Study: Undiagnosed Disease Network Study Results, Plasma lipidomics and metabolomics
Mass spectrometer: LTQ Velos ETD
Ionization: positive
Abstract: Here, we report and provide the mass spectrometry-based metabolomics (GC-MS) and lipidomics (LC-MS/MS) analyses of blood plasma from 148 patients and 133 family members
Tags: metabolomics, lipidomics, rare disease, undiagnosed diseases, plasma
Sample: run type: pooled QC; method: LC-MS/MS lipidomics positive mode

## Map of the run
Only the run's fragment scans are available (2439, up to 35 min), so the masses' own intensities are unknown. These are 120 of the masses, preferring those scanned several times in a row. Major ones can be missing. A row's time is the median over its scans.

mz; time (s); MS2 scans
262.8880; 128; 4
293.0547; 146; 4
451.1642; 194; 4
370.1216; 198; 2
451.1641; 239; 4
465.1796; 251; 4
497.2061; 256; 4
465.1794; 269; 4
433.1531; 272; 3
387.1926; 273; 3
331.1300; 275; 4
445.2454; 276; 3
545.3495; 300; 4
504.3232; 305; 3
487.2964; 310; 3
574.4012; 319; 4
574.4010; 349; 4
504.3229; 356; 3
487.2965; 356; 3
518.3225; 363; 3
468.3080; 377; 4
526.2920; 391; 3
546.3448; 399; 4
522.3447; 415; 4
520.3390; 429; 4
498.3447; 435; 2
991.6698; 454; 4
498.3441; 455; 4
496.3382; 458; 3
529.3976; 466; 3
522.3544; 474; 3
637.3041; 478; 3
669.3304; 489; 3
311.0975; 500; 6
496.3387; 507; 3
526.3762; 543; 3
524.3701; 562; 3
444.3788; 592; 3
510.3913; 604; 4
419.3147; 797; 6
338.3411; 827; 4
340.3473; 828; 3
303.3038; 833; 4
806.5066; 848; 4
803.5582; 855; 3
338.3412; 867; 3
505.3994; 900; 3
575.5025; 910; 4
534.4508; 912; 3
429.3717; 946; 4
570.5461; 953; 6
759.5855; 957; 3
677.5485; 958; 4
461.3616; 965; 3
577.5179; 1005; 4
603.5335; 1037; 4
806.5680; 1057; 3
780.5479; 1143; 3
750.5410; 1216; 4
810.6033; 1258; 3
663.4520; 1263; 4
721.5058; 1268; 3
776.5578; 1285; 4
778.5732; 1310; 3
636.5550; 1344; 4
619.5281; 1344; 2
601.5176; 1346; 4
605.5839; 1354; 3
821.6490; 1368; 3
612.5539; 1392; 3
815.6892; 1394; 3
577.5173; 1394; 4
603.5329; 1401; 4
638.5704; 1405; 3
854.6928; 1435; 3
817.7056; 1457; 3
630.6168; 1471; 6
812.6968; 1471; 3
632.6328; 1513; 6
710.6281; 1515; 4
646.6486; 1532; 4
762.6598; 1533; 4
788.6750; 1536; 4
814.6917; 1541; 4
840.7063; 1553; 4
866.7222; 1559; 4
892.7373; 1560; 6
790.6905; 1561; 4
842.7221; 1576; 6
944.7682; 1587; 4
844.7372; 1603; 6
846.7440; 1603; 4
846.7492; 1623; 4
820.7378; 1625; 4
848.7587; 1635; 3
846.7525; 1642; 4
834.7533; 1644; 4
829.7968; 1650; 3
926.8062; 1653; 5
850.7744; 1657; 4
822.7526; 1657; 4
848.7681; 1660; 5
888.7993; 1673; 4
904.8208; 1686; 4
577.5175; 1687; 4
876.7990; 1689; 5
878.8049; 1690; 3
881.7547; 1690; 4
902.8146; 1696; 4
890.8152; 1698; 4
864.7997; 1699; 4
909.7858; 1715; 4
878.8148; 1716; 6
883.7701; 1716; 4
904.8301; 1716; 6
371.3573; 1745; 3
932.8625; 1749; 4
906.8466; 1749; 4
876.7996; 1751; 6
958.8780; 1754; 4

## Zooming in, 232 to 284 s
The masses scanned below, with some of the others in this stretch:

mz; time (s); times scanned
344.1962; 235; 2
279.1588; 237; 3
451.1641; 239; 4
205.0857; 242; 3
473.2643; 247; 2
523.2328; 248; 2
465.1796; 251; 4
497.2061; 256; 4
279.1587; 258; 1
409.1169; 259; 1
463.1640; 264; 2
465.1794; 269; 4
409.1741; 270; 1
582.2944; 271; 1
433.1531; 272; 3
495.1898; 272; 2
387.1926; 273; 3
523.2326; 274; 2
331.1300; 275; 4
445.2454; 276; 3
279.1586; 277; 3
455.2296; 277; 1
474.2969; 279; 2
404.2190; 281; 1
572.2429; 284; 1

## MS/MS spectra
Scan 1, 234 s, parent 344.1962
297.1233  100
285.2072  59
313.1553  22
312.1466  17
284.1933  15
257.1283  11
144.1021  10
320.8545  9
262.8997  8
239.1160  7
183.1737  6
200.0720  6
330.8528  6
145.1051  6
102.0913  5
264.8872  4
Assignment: Precursor loses CH5N to 313.1553. Fragments with one fitting formula: 144.1021 C7H14NO2+, 102.0913 C5H12NO+.

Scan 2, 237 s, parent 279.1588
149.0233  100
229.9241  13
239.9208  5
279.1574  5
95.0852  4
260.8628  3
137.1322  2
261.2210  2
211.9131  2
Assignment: Ion C16H23O4+, likely [M+H]+ of C16H22O4; structure open. A better scan would help confirm this.
Possible structures for C16H22O4 [M+H]+ (probability): Dibutyl phthalate, CCCCOC(=O)c1ccccc1C(=O)OCCCC, p=0.45; Diisobutyl phthalate, CC(C)COC(=O)c1ccccc1C(=O)OCC(C)C, p=0.05; something else, p=0.50
Assigned peaks: m/z 149.0233 C8H5O3+; m/z 279.1574 C16H23O4+ precursor

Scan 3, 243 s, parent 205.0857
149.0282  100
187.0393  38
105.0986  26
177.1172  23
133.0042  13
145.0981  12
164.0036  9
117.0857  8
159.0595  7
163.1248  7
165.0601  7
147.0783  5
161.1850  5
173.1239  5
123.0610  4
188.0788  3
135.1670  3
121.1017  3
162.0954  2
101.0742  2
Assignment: Ion formula probably C12H13O3+. A better scan would help confirm this. Some main peaks are unassigned, so the spectrum may be mixed.

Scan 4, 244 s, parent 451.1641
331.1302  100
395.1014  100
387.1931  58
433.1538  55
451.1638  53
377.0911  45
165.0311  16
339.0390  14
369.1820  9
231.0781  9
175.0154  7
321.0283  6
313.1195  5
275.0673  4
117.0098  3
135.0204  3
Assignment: Ranked ion formulas (unconfirmed): C19H33O8P2+ 0.67; C24H29NaO5P+ 0.08. If right, neutral C19H32O8P2, [M+H]+. If C19H33O8P2+: assigned ions: 433.1538 C19H31O7P2+, 395.1014 C15H25O8P2+, 377.0911 C15H23O7P2+, 369.1820 C19H30O5P+, 339.0390 C11H17O8P2+, 321.0283 C11H15O7P2+, 313.1195 C15H22O5P+, 231.0781 C10H16O4P+, 175.0154 C6H8O4P+, 165.0311 C5H10O4P+. Precursor loses H2O to 433.1538, C4H8 to 395.1014.

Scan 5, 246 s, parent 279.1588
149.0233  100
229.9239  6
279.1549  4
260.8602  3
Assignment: Tentatively Dibutyl phthalate, CCCCOC(=O)c1ccccc1C(=O)OCCCC or a related isomer (C16H22O4, [M+H]+). Likely class: Benzene and substituted derivatives.
Assigned peaks: m/z 149.0233 C8H5O3+

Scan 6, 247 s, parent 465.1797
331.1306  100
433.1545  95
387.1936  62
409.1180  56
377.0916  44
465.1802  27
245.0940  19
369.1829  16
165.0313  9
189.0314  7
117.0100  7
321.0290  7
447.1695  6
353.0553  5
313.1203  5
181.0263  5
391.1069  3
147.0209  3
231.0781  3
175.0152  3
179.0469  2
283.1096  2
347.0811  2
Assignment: Ranked ion formulas (unconfirmed): C20H35O8P2+ 0.73. If right, neutral C20H34O8P2, [M+H]+. If C20H35O8P2+: peaks explained: 447.1695 C20H33O7P2+, 433.1545 C19H31O7P2+, 409.1180 C16H27O8P2+, 377.0916 C15H23O7P2+, 369.1829 C19H30O5P+, 353.0553 C12H19O8P2+, 321.0290 C11H15O7P2+, 313.1203 C15H22O5P+, 245.0940 C11H18O4P+, 189.0314 C7H10O4P+, 181.0263 C5H10O5P+, 165.0313 C5H10O4P+. Precursor loses CH4O to 433.1545, C4H8 to 409.1180.

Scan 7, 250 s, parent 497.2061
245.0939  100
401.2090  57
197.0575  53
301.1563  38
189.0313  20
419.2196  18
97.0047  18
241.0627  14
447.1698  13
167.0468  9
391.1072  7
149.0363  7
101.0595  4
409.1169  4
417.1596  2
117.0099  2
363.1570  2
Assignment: Ion formula probably C21H39O9P2+.
Assigned peaks: m/z 97.0047 CH6O3P+; m/z 149.0363 C5H10O3P+; m/z 167.0468 C5H12O4P+; m/z 189.0313 C7H10O4P+; m/z 197.0575 C6H14O5P+; m/z 241.0627 C11H14O4P+; m/z 245.0939 C11H18O4P+; m/z 301.1563 C15H26O4P+; m/z 401.2090 C20H34O6P+; m/z 447.1698 C20H33O7P2+

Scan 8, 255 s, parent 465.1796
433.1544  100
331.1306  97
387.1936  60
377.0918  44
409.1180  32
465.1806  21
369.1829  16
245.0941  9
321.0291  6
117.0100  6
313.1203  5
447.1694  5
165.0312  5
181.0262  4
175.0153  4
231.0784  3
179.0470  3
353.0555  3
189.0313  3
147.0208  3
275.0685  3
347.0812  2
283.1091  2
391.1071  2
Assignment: Ranked ion formulas (unconfirmed): C20H35O8P2+ 0.78. If right, neutral C20H34O8P2, [M+H]+. If C20H35O8P2+: assigned product ions: 447.1694 C20H33O7P2+, 433.1544 C19H31O7P2+, 409.1180 C16H27O8P2+, 377.0918 C15H23O7P2+, 369.1829 C19H30O5P+, 321.0291 C11H15O7P2+, 313.1203 C15H22O5P+, 245.0941 C11H18O4P+, 181.0262 C5H10O5P+, 165.0312 C5H10O4P+. Precursor loses CH4O to 433.1544, C4H8 to 409.1180.

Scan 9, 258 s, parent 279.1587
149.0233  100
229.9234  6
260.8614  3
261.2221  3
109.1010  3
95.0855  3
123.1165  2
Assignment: Tentatively Dibutyl phthalate, CCCCOC(=O)c1ccccc1C(=O)OCCCC or a related isomer (C16H22O4, [M+H]+). Likely class: Benzene and substituted derivatives.
Assigned peaks: m/z 149.0233 C8H5O3+

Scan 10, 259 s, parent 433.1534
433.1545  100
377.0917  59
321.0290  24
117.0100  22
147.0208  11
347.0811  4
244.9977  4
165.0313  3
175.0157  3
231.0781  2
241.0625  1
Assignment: Ion formula probably C19H31O7P2+.
Possible structures for C19H30O7P2 [M+H]+ (probability): CC(C)(C)c1ccc(OP2(=O)OCC3(COP(=O)(O)C3)CO2)c(C(C)(C)C)c1 (in silico), p=0.16; something else, p=0.84
Assigned peaks: m/z 147.0208 C5H8O3P+; m/z 165.0313 C5H10O4P+; m/z 175.0157 C6H8O4P+; m/z 244.9977 C5H11O7P2+; m/z 321.0290 C11H15O7P2+; m/z 347.0811 C14H21O6P2+; m/z 377.0917 C15H23O7P2+; m/z 433.1545 C19H31O7P2+ precursor

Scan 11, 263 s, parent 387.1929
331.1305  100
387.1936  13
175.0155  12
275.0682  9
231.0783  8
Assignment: Ranked ion formulas (unconfirmed): C19H32O6P+ 0.21. Precursor loses C4H8 to 331.1305.

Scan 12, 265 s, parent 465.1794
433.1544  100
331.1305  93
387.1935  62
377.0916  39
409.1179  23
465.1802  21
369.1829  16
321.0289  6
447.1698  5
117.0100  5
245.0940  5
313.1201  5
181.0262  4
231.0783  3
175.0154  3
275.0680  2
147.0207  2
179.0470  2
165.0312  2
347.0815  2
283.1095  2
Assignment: Ranked ion formulas (unconfirmed): C20H35O8P2+ 0.82. If right, neutral C20H34O8P2, [M+H]+. If C20H35O8P2+: assigned product ions: 447.1698 C20H33O7P2+, 433.1544 C19H31O7P2+, 409.1179 C16H27O8P2+, 377.0916 C15H23O7P2+, 369.1829 C19H30O5P+, 321.0289 C11H15O7P2+, 313.1201 C15H22O5P+, 245.0940 C11H18O4P+, 181.0262 C5H10O5P+. Precursor loses CH4O to 433.1544, C4H8 to 409.1179.

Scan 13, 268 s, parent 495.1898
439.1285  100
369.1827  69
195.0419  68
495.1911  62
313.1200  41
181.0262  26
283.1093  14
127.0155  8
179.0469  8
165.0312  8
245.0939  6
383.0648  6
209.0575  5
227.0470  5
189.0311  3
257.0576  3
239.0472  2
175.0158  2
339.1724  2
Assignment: Ranked ion formulas (unconfirmed): C21H37O9P2+ 0.84. If right, neutral C21H36O9P2, [M+H]+. If C21H37O9P2+: assigned ions: 439.1285 C17H29O9P2+, 383.0648 C13H21O9P2+, 369.1827 C19H30O5P+, 313.1200 C15H22O5P+, 283.1093 C14H20O4P+, 245.0939 C11H18O4P+, 227.0470 C10H12O4P+, 209.0575 C7H14O5P+, 195.0419 C6H12O5P+, 181.0262 C5H10O5P+, 179.0469 C6H12O4P+, 165.0312 C5H10O4P+, 127.0155 C2H8O4P+. Precursor loses C4H8 to 439.1285.

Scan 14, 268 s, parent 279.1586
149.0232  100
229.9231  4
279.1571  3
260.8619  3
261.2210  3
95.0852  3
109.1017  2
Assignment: Ion C16H23O4+, likely [M+H]+ of C16H22O4; structure open. Likely class: Benzene and substituted derivatives.
Assigned peaks: m/z 149.0232 C8H5O3+; m/z 279.1571 C16H23O4+ precursor

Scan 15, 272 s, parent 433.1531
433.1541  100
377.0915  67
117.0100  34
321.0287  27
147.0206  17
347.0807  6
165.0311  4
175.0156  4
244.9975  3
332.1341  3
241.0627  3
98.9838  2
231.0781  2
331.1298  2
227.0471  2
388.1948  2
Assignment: Ion formula probably C19H31O7P2+.
Possible structures for C19H30O7P2 [M+H]+ (probability): CC(C)(C)c1ccc(OP2(=O)OCC3(COP(=O)(O)C3)CO2)c(C(C)(C)C)c1 (in silico), p=0.16; something else, p=0.84
Assigned peaks: m/z 147.0206 C5H8O3P+; m/z 165.0311 C5H10O4P+; m/z 175.0156 C6H8O4P+; m/z 244.9975 C5H11O7P2+; m/z 321.0287 C11H15O7P2+; m/z 347.0807 C14H21O6P2+; m/z 377.0915 C15H23O7P2+; m/z 433.1541 C19H31O7P2+ precursor

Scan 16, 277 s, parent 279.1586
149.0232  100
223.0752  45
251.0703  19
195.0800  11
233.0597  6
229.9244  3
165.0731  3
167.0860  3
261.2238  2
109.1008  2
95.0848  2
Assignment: Ion C16H23O4+, likely [M+H]+ of C16H22O4; structure open. Likely class: Benzene and substituted derivatives.
Possible structures for C16H22O4 [M+H]+ (probability): Dibutyl phthalate, CCCCOC(=O)c1ccccc1C(=O)OCCCC, p=0.14; Diisobutyl phthalate, CC(C)COC(=O)c1ccccc1C(=O)OCC(C)C, p=0.07; Octyl hydrogen phthalate, CCCCCCCCOC(=O)c1ccccc1C(=O)O, p=0.04; something else, p=0.75
Assigned peaks: m/z 149.0232 C8H5O3+; m/z 195.0800 C14H11O+

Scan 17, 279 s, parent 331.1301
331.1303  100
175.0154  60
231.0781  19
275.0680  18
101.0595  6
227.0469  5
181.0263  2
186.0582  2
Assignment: Ion formula probably C18H15N6O+. May be an in-source fragment.

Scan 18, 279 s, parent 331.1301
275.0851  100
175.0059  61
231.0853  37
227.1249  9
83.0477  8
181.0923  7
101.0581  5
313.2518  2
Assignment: Ion formula probably C18H15N6O+. May be an in-source fragment. Some main peaks are unassigned, so the spectrum may be mixed.

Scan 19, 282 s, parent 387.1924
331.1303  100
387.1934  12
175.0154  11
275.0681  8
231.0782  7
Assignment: Ion formula probably C22H23N6O+. May be an in-source fragment.
Assigned peaks: m/z 331.1303 C18H15N6O+; m/z 387.1934 C22H23N6O+ precursor

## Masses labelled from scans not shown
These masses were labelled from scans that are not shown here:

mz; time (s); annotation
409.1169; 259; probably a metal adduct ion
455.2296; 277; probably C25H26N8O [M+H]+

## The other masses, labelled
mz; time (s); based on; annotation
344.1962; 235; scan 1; unknown
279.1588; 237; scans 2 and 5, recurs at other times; tentatively Dibutyl phthalate or an isomer, C16H22O4 [M+H]+, usually a lab contaminant (perhaps background, or a peak's tail)
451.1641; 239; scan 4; unknown
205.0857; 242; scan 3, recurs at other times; tentatively C12H13O3+ (the spectrum may be mixed) (perhaps background, or a peak's tail)
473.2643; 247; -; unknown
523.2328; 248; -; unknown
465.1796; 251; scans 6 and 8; unknown
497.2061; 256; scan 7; tentatively C21H39O9P2+
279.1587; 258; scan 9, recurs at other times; tentatively Dibutyl phthalate or an isomer, C16H22O4 [M+H]+, usually a lab contaminant (perhaps background, or a peak's tail)
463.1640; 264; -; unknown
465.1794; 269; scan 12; unknown
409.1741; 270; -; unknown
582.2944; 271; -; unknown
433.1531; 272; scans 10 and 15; tentatively C19H31O7P2+
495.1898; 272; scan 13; unknown
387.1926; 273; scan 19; tentatively C22H23N6O+
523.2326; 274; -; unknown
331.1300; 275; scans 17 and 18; tentatively C18H15N6O+
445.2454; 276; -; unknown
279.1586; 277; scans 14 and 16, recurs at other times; probably C16H22O4 [M+H]+ (perhaps background, or a peak's tail)
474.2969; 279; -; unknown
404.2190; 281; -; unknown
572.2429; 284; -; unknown